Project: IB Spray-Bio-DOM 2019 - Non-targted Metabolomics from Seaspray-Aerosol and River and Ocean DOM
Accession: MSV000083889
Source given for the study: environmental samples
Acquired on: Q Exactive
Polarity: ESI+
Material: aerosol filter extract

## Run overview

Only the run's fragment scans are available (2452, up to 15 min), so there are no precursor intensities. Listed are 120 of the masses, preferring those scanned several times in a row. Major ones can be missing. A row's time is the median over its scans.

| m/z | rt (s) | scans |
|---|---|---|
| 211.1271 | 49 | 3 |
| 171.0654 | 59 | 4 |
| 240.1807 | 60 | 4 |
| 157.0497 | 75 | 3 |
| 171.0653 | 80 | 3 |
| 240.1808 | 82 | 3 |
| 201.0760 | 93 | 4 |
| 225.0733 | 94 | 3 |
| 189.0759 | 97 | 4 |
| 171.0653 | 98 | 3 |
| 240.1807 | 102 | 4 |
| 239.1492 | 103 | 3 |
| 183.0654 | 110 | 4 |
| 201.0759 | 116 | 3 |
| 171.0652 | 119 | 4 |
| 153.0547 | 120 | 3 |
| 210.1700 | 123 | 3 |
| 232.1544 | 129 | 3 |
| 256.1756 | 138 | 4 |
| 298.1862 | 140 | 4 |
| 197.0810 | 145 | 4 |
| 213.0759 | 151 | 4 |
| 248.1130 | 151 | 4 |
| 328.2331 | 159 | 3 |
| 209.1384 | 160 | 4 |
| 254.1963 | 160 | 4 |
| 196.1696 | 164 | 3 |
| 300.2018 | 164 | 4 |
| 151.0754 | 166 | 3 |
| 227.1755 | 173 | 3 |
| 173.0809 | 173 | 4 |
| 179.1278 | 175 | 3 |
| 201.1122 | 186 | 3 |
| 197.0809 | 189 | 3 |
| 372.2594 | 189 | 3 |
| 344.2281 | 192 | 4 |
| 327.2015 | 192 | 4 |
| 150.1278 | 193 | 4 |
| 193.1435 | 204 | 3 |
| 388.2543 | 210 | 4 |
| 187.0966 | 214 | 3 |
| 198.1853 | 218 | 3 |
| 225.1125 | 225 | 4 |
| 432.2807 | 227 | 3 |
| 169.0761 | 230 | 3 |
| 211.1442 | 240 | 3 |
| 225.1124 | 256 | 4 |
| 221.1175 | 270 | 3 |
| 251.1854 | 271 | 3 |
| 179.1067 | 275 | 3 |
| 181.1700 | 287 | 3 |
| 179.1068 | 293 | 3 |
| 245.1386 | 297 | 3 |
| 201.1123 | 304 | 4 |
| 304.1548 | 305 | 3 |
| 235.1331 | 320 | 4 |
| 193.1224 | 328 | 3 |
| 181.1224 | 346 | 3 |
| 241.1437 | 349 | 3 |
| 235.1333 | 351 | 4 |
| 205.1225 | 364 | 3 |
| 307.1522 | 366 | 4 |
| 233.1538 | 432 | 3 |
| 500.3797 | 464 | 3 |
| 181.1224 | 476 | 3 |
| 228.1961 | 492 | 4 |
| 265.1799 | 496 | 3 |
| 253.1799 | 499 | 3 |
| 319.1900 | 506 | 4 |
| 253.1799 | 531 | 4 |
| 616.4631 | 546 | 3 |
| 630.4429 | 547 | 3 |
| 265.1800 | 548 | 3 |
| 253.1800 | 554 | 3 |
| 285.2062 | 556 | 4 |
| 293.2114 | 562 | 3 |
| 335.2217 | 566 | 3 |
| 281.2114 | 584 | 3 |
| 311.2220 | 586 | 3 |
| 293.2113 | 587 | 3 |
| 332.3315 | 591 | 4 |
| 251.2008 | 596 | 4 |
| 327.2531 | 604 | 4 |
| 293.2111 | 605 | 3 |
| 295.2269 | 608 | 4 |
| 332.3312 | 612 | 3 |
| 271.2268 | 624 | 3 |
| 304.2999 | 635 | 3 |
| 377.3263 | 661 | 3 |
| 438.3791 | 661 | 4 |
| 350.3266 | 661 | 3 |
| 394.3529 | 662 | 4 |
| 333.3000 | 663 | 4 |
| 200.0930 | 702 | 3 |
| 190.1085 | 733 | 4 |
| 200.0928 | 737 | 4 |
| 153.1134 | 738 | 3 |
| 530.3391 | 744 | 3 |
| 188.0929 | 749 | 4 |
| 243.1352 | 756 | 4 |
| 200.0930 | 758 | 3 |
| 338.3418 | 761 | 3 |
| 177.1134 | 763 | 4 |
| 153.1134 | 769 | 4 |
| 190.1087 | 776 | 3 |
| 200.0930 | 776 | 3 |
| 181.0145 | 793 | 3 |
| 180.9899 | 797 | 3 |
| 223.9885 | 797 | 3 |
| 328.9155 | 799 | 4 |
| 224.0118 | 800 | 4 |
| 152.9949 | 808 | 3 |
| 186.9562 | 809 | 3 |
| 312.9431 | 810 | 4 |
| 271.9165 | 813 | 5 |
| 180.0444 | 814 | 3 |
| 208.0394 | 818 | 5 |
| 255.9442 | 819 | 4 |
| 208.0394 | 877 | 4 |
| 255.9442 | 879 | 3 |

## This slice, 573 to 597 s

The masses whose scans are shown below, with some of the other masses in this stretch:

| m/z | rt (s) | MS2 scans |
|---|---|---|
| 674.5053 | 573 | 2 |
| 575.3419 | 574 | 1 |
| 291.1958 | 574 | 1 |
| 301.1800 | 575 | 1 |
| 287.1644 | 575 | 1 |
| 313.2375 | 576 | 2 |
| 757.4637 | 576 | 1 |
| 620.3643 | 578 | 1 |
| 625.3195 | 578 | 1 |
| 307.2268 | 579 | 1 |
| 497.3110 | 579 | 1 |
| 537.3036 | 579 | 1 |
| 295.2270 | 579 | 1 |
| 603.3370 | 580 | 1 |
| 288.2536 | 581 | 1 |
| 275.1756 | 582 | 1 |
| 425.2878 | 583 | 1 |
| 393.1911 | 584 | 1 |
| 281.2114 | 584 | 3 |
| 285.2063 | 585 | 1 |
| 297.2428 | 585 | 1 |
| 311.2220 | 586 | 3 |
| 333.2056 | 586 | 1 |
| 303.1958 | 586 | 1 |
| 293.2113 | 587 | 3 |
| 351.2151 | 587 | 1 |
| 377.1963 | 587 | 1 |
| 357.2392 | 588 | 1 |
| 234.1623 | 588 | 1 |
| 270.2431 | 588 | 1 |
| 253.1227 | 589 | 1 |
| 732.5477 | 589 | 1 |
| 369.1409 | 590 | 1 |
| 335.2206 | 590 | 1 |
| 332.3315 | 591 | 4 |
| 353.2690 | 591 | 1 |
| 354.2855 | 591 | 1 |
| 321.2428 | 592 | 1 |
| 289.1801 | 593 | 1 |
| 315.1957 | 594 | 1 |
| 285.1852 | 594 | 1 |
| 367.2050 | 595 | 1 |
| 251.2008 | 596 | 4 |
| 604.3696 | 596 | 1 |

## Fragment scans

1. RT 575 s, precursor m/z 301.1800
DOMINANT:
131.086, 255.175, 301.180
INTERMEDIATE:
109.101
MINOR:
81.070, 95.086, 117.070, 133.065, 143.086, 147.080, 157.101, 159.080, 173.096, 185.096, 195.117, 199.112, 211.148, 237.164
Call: Ion C19H25O3+, likely [M+H]+ of C19H24O3; structure open.
Peak formulas, by exact mass: 301.180 = precursor | 255.175 = C18H23O+ loss of CH2O2 | 237.164 = C18H21+ loss of CH2O2 + H2O | 211.148 = C16H19+ loss of C3H6O3 | 199.112 = C14H15O+ loss of C5H10O2 | 185.096 = C13H13O+ loss of C6H12O2 | 173.096 = C12H13O+ loss of C7H12O2 | 159.080 = C11H11O+ loss of C8H14O2 | 147.080 = C10H11O+ loss of C9H14O2 | 143.086 = C11H11+ loss of C8H14O3 | 133.065 = C9H9O+ loss of C10H16O2 | 131.086 = C10H11+ loss of C9H14O3 | 117.070 = C9H9+ loss of C10H16O3 | 109.101 = C8H13+ loss of C11H12O3 | 95.086 = C7H11+ | 81.070 = C6H9+
Ranked candidates for C19H24O3 [M+H]+: Angustanoic acid G, CC(=O)c1ccc2c(c1)CCC1C(C)(C(=O)O)CCCC21C 0.49 | other 0.51

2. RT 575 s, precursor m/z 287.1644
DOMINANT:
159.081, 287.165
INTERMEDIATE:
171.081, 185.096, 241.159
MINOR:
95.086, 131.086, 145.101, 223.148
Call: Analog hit: 1,4a-dimethyl-9-oxo-7-propan-2-yl-3,4,10,10a-tetrahydro-2H-phenanthrene-1-carboxylic acid | CC(C)c1ccc2c(c1)C(=O)CC1C(C)(C(=O)O)CCCC21C | [M+H]+ | delta -28.0313 | -C2H4. 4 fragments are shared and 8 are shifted. Formula C18H22O3, [M+H]+. Treat the relationship as a lead only.
Peak formulas, by exact mass: 287.165 = precursor | 241.159 = C17H21O+ loss of CH2O2 | 223.148 = C17H19+ loss of CH2O2 + H2O | 185.096 = C13H13O+ loss of C5H10O2 | 171.081 = C12H11O+ loss of C6H12O2 | 159.081 = C11H11O+ loss of C7H12O2 | 145.101 = C11H13+ loss of C7H10O3 | 131.086 = C10H11+ loss of C8H12O3

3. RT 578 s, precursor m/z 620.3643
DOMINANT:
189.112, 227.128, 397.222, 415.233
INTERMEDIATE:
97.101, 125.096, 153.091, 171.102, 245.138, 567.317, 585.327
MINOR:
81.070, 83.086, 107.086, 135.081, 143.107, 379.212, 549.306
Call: Tentative composition C30H54NO12+.
Peak formulas, by exact mass: 585.327 = C30H49O11+ loss of H2O + NH3 | 567.317 = C30H47O10+ loss of 2 H2O + NH3 | 549.306 = C30H45O9+ | 415.233 = C21H35O8+ | 397.222 = C21H33O7+ | 245.138 = C12H21O5+ | 227.128 = C12H19O4+ | 189.112 = C9H17O4+ | 171.102 = C9H15O3+ | 153.091 = C9H13O2+ | 125.096 = C8H13O+ | 107.086 = C8H11+ | 97.101 = C7H13+ | 83.086 = C6H11+

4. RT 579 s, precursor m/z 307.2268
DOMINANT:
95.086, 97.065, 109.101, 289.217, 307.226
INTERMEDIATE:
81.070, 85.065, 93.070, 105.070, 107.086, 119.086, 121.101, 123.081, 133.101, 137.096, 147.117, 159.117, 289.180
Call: The ion is C19H31O3+.
Peak formulas, by exact mass: 307.226 = precursor | 289.217 = C19H29O2+ loss of H2O | 159.117 = C12H15+ loss of C7H16O3 | 147.117 = C11H15+ loss of C8H16O3 | 137.096 = C9H13O+ loss of C10H18O2 | 119.086 = C9H11+ loss of C10H20O3 | 109.101 = C8H13+ loss of C11H18O3 | 107.086 = C8H11+ | 105.070 = C8H9+ | 97.065 = C6H9O+ | 95.086 = C7H11+ | 93.070 = C7H9+ | 85.065 = C5H9O+ | 81.070 = C6H9+

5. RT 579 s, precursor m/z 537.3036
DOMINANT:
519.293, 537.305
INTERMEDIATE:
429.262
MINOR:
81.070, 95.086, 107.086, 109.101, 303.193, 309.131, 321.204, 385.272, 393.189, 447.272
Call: Ion C27H46NaO9+, likely [M+Na]+ of C27H46O9; structure open.
Peak formulas, by exact mass: 537.305 = precursor | 519.293 = C27H44NaO8+ loss of H2O | 447.272 = C24H40NaO6+ loss of C3H6O3 | 429.262 = C24H38NaO5+ loss of C3H8O4 | 393.189 = C19H30NaO7+ loss of C8H16O2 | 385.272 = C23H38NaO3+ loss of C4H8O6 | 321.204 = C17H30NaO4+ | 309.131 = C14H22NaO6+ | 303.193 = C17H28NaO3+ | 95.086 = C7H11+

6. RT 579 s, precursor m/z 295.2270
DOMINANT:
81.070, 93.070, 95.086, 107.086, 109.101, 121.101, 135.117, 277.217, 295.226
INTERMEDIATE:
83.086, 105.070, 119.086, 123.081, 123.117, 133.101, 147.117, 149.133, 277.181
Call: The ion is C18H31O3+.
Peak formulas, by exact mass: 295.226 = precursor | 277.217 = C18H29O2+ loss of H2O | 149.133 = C11H17+ loss of C7H14O3 | 147.117 = C11H15+ loss of C7H16O3 | 135.117 = C10H15+ loss of C8H16O3 | 123.117 = C9H15+ loss of C9H16O3 | 119.086 = C9H11+ loss of C9H20O3 | 109.101 = C8H13+ loss of C10H18O3 | 107.086 = C8H11+ loss of C10H20O3 | 105.070 = C8H9+ loss of C10H22O3 | 95.086 = C7H11+ | 93.070 = C7H9+ | 83.086 = C6H11+ | 81.070 = C6H9+

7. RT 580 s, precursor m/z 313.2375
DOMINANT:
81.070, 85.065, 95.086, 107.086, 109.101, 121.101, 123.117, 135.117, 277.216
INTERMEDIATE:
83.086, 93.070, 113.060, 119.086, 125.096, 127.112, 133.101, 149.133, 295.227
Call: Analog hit: FA 18:2;O3 | [M+H-H2O]+ | delta +2.0157 | +H2. 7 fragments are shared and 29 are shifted. That gives C18H33O4+. Suggests two more hydrogens (a reduced form). The link is tentative.
Peak formulas, by exact mass: 295.227 = C18H31O3+ loss of H2O | 277.216 = C18H29O2+ loss of 2 H2O | 149.133 = C11H17+ loss of C7H16O4 | 135.117 = C10H15+ loss of C8H18O4 | 127.112 = C8H15O+ loss of C10H18O3 | 125.096 = C8H13O+ loss of C10H20O3 | 123.117 = C9H15+ loss of C9H18O4 | 119.086 = C9H11+ | 109.101 = C8H13+ | 107.086 = C8H11+ | 95.086 = C7H11+ | 93.070 = C7H9+ | 85.065 = C5H9O+ | 83.086 = C6H11+ | 81.070 = C6H9+

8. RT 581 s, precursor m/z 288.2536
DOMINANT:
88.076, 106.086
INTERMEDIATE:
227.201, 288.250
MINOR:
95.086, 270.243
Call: Lauryl diethanolamide, CCCCCCCCCCCC(=O)N(CCO)CCO or a close isomer (C16H33NO3, [M+H]+). Likely class: Fatty Acyls.
Peak formulas, by exact mass: 288.250 = precursor | 227.201 = C14H27O2+ loss of C2H7NO | 106.086 = C4H12NO2+ loss of C12H22O | 88.076 = C4H10NO+
Ranked candidates for C16H33NO3 [M+H]+: Lauryl diethanolamide, CCCCCCCCCCCC(=O)N(CCO)CCO 0.16 | other 0.84

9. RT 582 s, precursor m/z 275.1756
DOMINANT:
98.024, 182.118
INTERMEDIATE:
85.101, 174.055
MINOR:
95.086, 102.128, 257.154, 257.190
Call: Ion C16H23N2O2+, likely [M+H]+ of C16H22N2O2; structure open.
Peak formulas, by exact mass: 182.118 = C10H16NO2+ loss of C6H7N | 174.055 = C10H8NO2+ loss of C6H15N | 102.128 = C6H16N+ loss of C10H7NO2 | 98.024 = C4H4NO2+ loss of C12H19N | 85.101 = C6H13+ loss of C10H10N2O2

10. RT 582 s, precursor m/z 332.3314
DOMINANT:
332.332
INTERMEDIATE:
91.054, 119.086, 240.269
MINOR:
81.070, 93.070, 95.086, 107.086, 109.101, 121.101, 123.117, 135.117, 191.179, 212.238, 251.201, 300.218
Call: The ion is C23H42N+.
Peak formulas, by exact mass: 332.332 = precursor | 240.269 = C16H34N+ loss of C7H8 | 212.238 = C14H30N+ loss of C9H12 | 135.117 = C10H15+ loss of C13H27N | 119.086 = C9H11+ | 109.101 = C8H13+ | 107.086 = C8H11+ | 95.086 = C7H11+ | 93.070 = C7H9+ | 91.054 = C7H7+ | 81.070 = C6H9+

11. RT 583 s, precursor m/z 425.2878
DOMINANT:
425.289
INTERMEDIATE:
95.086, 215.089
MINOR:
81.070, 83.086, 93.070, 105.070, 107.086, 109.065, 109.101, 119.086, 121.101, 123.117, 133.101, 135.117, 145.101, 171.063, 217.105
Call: Ion C22H42NaO6+, likely [M+Na]+ of C22H42O6; structure open. This ion alone may not settle the call.
Peak formulas, by exact mass: 425.289 = precursor | 217.105 = C8H18NaO5+ | 215.089 = C8H16NaO5+ | 171.063 = C6H12NaO4+ | 145.101 = C11H13+ | 135.117 = C10H15+ | 123.117 = C9H15+ | 119.086 = C9H11+ | 109.101 = C8H13+ | 109.065 = C7H9O+ | 107.086 = C8H11+ | 105.070 = C8H9+ | 95.086 = C7H11+ | 93.070 = C7H9+ | 83.086 = C6H11+ | 81.070 = C6H9+

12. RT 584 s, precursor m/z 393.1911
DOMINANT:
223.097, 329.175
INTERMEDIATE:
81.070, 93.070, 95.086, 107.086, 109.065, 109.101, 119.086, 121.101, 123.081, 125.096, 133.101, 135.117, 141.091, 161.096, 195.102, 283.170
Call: Tentative composition C21H29O7+.
Peak formulas, by exact mass: 329.175 = C20H25O4+ loss of CH2O2 + H2O | 283.170 = C19H23O2+ loss of C2H6O5 | 223.097 = C12H15O4+ loss of C9H14O3 | 195.102 = C11H15O3+ loss of C10H14O4 | 161.096 = C11H13O+ | 141.091 = C8H13O2+ | 135.117 = C10H15+ | 125.096 = C8H13O+ | 119.086 = C9H11+ | 109.101 = C8H13+ | 109.065 = C7H9O+ | 107.086 = C8H11+ | 95.086 = C7H11+ | 93.070 = C7H9+ | 81.070 = C6H9+

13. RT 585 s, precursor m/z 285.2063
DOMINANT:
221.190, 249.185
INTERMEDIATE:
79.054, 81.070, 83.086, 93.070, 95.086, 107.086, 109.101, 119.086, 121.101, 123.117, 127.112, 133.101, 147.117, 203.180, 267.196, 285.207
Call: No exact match. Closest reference: FA 18:2;O3 ([M+H-H2O]+ 311.2217), shifted by -26.0157 (-C2H2). (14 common, 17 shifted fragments) Ion formula C16H29O4+. Treat the relationship as a lead only.
Peak formulas, by exact mass: 285.207 = precursor | 267.196 = C16H27O3+ loss of H2O | 249.185 = C16H25O2+ loss of 2 H2O | 203.180 = C15H23+ | 147.117 = C11H15+ | 123.117 = C9H15+ loss of C7H14O4 | 119.086 = C9H11+ | 109.101 = C8H13+ loss of C8H16O4 | 107.086 = C8H11+ loss of C8H18O4 | 95.086 = C7H11+ loss of C9H18O4 | 93.070 = C7H9+ loss of C9H20O4 | 83.086 = C6H11+ | 81.070 = C6H9+ | 79.054 = C6H7+

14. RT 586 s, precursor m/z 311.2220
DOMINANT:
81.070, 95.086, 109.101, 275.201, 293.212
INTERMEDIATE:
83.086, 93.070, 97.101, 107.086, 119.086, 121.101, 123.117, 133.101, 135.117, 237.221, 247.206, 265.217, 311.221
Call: The ion is C18H31O4+.
Peak formulas, by exact mass: 311.221 = precursor | 293.212 = C18H29O3+ loss of H2O | 275.201 = C18H27O2+ loss of 2 H2O | 265.217 = C17H29O2+ loss of CH2O2 | 247.206 = C17H27O+ loss of CH2O2 + H2O | 237.221 = C16H29O+ loss of C2H2O3 | 135.117 = C10H15+ loss of C8H16O4 | 123.117 = C9H15+ loss of C9H16O4 | 119.086 = C9H11+ loss of C9H20O4 | 109.101 = C8H13+ | 107.086 = C8H11+ | 97.101 = C7H13+ | 95.086 = C7H11+ | 93.070 = C7H9+ | 83.086 = C6H11+ | 81.070 = C6H9+

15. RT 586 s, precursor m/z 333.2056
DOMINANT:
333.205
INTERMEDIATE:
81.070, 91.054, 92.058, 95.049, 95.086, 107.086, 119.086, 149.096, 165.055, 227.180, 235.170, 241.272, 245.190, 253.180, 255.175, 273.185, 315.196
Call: The ion is C20H29O4+.
Peak formulas, by exact mass: 333.205 = precursor | 315.196 = C20H27O3+ loss of H2O | 273.185 = C18H25O2+ loss of C2H4O2 | 255.175 = C18H23O+ loss of C2H6O3 | 253.180 = C15H25O3+ loss of C5H4O | 245.190 = C17H25O+ loss of C3H4O3 | 235.170 = C15H23O2+ loss of C5H6O2 | 227.180 = C17H23+ loss of C3H6O4 | 165.055 = C9H9O3+ loss of C11H20O | 149.096 = C10H13O+ loss of C10H16O3 | 119.086 = C9H11+ | 107.086 = C8H11+ | 95.086 = C7H11+ | 95.049 = C6H7O+ | 91.054 = C7H7+ | 81.070 = C6H9+

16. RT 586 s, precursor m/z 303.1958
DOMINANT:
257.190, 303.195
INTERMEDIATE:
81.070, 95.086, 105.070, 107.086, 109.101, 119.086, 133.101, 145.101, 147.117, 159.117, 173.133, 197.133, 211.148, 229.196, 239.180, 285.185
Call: The ion is C19H27O3+.
Peak formulas, by exact mass: 303.195 = precursor | 285.185 = C19H25O2+ loss of H2O | 257.190 = C18H25O+ loss of CH2O2 | 239.180 = C18H23+ loss of CH2O2 + H2O | 229.196 = C17H25+ loss of C2H2O3 | 211.148 = C16H19+ loss of C3H8O3 | 197.133 = C15H17+ loss of C4H10O3 | 173.133 = C13H17+ loss of C6H10O3 | 159.117 = C12H15+ loss of C7H12O3 | 147.117 = C11H15+ loss of C8H12O3 | 145.101 = C11H13+ loss of C8H14O3 | 119.086 = C9H11+ loss of C10H16O3 | 109.101 = C8H13+ loss of C11H14O3 | 107.086 = C8H11+ loss of C11H16O3 | 105.070 = C8H9+ loss of C11H18O3 | 95.086 = C7H11+ | 81.070 = C6H9+

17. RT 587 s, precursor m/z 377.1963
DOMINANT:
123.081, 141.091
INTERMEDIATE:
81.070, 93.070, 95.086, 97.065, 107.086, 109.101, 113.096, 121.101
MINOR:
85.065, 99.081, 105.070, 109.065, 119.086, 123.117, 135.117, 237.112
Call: Tentative composition C21H29O6+.
Peak formulas, by exact mass: 237.112 = C13H17O4+ loss of C8H12O2 | 141.091 = C8H13O2+ | 135.117 = C10H15+ | 123.117 = C9H15+ | 119.086 = C9H11+ | 113.096 = C7H13O+ | 109.101 = C8H13+ | 109.065 = C7H9O+ | 107.086 = C8H11+ | 105.070 = C8H9+ | 99.081 = C6H11O+ | 97.065 = C6H9O+ | 95.086 = C7H11+ | 93.070 = C7H9+ | 85.065 = C5H9O+ | 81.070 = C6H9+

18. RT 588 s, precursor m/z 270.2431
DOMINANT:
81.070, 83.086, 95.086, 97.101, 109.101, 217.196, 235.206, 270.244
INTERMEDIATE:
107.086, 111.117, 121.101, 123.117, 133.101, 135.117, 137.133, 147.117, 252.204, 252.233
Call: The ion is C16H32NO2+.
Peak formulas, by exact mass: 270.244 = precursor | 252.233 = C16H30NO+ loss of H2O | 235.206 = C16H27O+ loss of H2O + NH3 | 217.196 = C16H25+ loss of 2 H2O + NH3 | 147.117 = C11H15+ | 137.133 = C10H17+ loss of C6H15NO2 | 135.117 = C10H15+ | 123.117 = C9H15+ loss of C7H17NO2 | 111.117 = C8H15+ loss of C8H17NO2 | 109.101 = C8H13+ loss of C8H19NO2 | 107.086 = C8H11+ | 97.101 = C7H13+ loss of C9H19NO2 | 95.086 = C7H11+ loss of C9H21NO2 | 83.086 = C6H11+ loss of C10H21NO2 | 81.070 = C6H9+ loss of C10H23NO2

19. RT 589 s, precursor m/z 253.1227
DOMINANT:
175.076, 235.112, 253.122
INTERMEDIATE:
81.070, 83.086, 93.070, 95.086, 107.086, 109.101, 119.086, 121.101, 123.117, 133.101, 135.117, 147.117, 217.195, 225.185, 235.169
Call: The ion is C17H17O2+.
Peak formulas, by exact mass: 253.122 = precursor | 235.112 = C17H15O+ loss of H2O | 175.076 = C11H11O2+ loss of C6H6 | 119.086 = C9H11+ loss of C8H6O2 | 107.086 = C8H11+ loss of C9H6O2 | 95.086 = C7H11+ loss of C10H6O2 | 93.070 = C7H9+ loss of C10H8O2 | 83.086 = C6H11+ loss of C11H6O2 | 81.070 = C6H9+ loss of C11H8O2

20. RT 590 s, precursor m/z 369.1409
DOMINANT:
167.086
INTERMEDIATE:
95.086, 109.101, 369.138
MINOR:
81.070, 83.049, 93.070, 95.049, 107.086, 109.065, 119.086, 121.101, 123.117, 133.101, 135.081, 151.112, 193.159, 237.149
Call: Fragments with one fitting formula: 167.086 C13H11+, 151.112 C10H15O+, 123.117 C9H15+, 109.101 C8H13+, 107.086 C8H11+, 95.086 C7H11+, 93.070 C7H9+, 83.049 C5H7O+, 81.070 C6H9+.

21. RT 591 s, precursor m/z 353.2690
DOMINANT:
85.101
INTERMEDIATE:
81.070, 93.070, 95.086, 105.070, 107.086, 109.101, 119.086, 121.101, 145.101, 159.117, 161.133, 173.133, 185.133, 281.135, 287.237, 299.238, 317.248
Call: The ion is C21H37O4+.
Peak formulas, by exact mass: 317.248 = C21H33O2+ loss of 2 H2O | 299.238 = C21H31O+ loss of 3 H2O | 287.237 = C20H31O+ | 185.133 = C14H17+ | 173.133 = C13H17+ | 161.133 = C12H17+ loss of C9H20O4 | 159.117 = C12H15+ | 145.101 = C11H13+ | 119.086 = C9H11+ | 109.101 = C8H13+ | 107.086 = C8H11+ | 105.070 = C8H9+ | 95.086 = C7H11+ | 93.070 = C7H9+ | 85.101 = C6H13+ | 81.070 = C6H9+

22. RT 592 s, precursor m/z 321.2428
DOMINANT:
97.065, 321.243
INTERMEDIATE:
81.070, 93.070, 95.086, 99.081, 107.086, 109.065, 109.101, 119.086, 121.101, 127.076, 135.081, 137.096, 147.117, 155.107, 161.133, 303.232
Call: The ion is C20H33O3+.
Peak formulas, by exact mass: 321.243 = precursor | 303.232 = C20H31O2+ loss of H2O | 161.133 = C12H17+ loss of C8H16O3 | 155.107 = C9H15O2+ loss of C11H18O | 147.117 = C11H15+ loss of C9H18O3 | 137.096 = C9H13O+ loss of C11H20O2 | 127.076 = C7H11O2+ loss of C13H22O | 119.086 = C9H11+ | 109.101 = C8H13+ | 109.065 = C7H9O+ | 107.086 = C8H11+ | 99.081 = C6H11O+ | 97.065 = C6H9O+ | 95.086 = C7H11+ | 93.070 = C7H9+ | 81.070 = C6H9+

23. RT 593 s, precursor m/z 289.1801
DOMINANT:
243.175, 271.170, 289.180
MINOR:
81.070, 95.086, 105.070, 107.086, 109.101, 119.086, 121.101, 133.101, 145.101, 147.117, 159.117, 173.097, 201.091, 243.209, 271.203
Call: Ion C18H25O3+, likely [M+H]+ of C18H24O3; structure open.
Peak formulas, by exact mass: 289.180 = precursor | 271.170 = C18H23O2+ loss of H2O | 243.175 = C17H23O+ loss of CH2O2 | 201.091 = C13H13O2+ loss of C5H12O | 159.117 = C12H15+ loss of C6H10O3 | 145.101 = C11H13+ loss of C7H12O3 | 119.086 = C9H11+ loss of C9H14O3 | 109.101 = C8H13+ loss of C10H12O3 | 107.086 = C8H11+ loss of C10H14O3 | 95.086 = C7H11+ loss of C11H14O3 | 81.070 = C6H9+

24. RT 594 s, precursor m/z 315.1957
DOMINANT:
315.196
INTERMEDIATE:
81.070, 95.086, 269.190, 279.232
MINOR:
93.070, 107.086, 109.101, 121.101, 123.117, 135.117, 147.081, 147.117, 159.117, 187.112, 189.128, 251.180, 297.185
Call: Level 3: related to the [M+H-H2O]+ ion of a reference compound, C=C1CCC2C(C)(C(=O)O)CCCC2(C)C1CCC(=CCO)CO, with -H4 (-4.0313 Da). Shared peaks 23, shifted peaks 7. That gives C20H27O3+. The link is tentative.
Peak formulas, by exact mass: 315.196 = precursor | 297.185 = C20H25O2+ loss of H2O | 269.190 = C19H25O+ loss of CH2O2 | 251.180 = C19H23+ loss of CH2O2 + H2O | 187.112 = C13H15O+ loss of C7H12O2 | 159.117 = C12H15+ loss of C8H12O3 | 147.117 = C11H15+ loss of C9H12O3 | 147.081 = C10H11O+ loss of C10H16O2 | 135.117 = C10H15+ loss of C10H12O3 | 123.117 = C9H15+ loss of C11H12O3 | 109.101 = C8H13+ | 107.086 = C8H11+ | 95.086 = C7H11+ | 93.070 = C7H9+ | 81.070 = C6H9+

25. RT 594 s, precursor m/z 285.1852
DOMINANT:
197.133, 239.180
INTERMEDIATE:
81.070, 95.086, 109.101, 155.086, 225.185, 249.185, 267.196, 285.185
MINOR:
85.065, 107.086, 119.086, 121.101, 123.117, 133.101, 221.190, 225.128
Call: The ion is C19H25O2+.
Peak formulas, by exact mass: 285.185 = precursor | 239.180 = C18H23+ loss of CH2O2 | 225.128 = C16H17O+ loss of C3H8O | 197.133 = C15H17+ loss of C4H8O2 | 155.086 = C12H11+ loss of C7H14O2 | 123.117 = C9H15+ loss of C10H10O2 | 119.086 = C9H11+ loss of C10H14O2 | 109.101 = C8H13+ loss of C11H12O2 | 107.086 = C8H11+ loss of C11H14O2 | 95.086 = C7H11+ loss of C12H14O2 | 85.065 = C5H9O+ | 81.070 = C6H9+

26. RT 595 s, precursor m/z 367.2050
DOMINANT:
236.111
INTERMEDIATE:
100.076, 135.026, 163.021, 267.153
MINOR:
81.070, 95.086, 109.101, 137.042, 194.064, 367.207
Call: Ion C19H31N2O3S+, likely [M+H]+ of C19H30N2O3S; structure open.
Peak formulas, by exact mass: 367.207 = precursor | 267.153 = C14H23N2OS+ loss of C5H8O2 | 236.111 = C13H18NOS+ loss of C6H13NO2 | 194.064 = C10H12NOS+ loss of C9H19NO2 | 163.021 = C9H7OS+ | 137.042 = C8H9S+ | 135.026 = C8H7S+ | 100.076 = C5H10NO+ | 95.086 = C7H11+

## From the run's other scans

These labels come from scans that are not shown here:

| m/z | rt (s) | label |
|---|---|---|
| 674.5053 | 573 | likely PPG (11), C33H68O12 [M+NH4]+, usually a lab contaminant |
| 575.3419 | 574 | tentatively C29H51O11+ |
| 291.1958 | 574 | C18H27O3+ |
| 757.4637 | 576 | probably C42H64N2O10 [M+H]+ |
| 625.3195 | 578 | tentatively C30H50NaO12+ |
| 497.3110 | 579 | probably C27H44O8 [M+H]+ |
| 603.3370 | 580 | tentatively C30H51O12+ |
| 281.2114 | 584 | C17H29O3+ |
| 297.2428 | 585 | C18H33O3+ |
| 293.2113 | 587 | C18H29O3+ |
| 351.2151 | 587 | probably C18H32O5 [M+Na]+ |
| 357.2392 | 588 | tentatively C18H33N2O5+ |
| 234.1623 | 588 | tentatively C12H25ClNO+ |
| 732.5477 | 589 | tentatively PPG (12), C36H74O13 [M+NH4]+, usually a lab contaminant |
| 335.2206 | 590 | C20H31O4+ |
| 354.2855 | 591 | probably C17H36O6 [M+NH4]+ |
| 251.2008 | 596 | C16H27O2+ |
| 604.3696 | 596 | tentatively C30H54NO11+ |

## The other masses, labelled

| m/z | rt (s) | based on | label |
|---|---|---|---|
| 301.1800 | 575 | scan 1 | probably C19H24O3 [M+H]+ |
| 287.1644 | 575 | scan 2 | probably C18H22O3 [M+H]+ |
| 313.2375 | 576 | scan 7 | C18H33O4+ |
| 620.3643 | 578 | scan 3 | tentatively C30H54NO12+ |
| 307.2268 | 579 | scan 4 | C19H31O3+ |
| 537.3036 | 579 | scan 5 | probably C27H46O9 [M+Na]+ |
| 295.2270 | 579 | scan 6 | C18H31O3+ |
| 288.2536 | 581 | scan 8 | Lauryl diethanolamide or an isomer, C16H33NO3 [M+H]+, usually a lab contaminant |
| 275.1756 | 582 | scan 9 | probably C16H22N2O2 [M+H]+ |
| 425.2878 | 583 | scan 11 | probably C22H42O6 [M+Na]+ |
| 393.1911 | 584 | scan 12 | tentatively C21H29O7+ |
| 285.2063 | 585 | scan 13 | C16H29O4+ |
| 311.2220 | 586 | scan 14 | C18H31O4+ |
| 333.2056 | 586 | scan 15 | C20H29O4+ |
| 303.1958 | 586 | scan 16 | C19H27O3+ |
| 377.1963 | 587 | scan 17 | tentatively C21H29O6+ |
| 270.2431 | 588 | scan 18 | C16H32NO2+ |
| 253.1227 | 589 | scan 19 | C17H17O2+ |
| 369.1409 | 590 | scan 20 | unassigned |
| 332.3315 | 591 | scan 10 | C23H42N+ |
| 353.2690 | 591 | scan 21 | C21H37O4+ |
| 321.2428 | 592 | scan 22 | C20H33O3+ |
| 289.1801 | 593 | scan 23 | probably C18H24O3 [M+H]+ |
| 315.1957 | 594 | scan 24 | C20H27O3+ |
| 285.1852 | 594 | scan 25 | C19H25O2+ |
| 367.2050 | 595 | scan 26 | probably C19H30N2O3S [M+H]+ |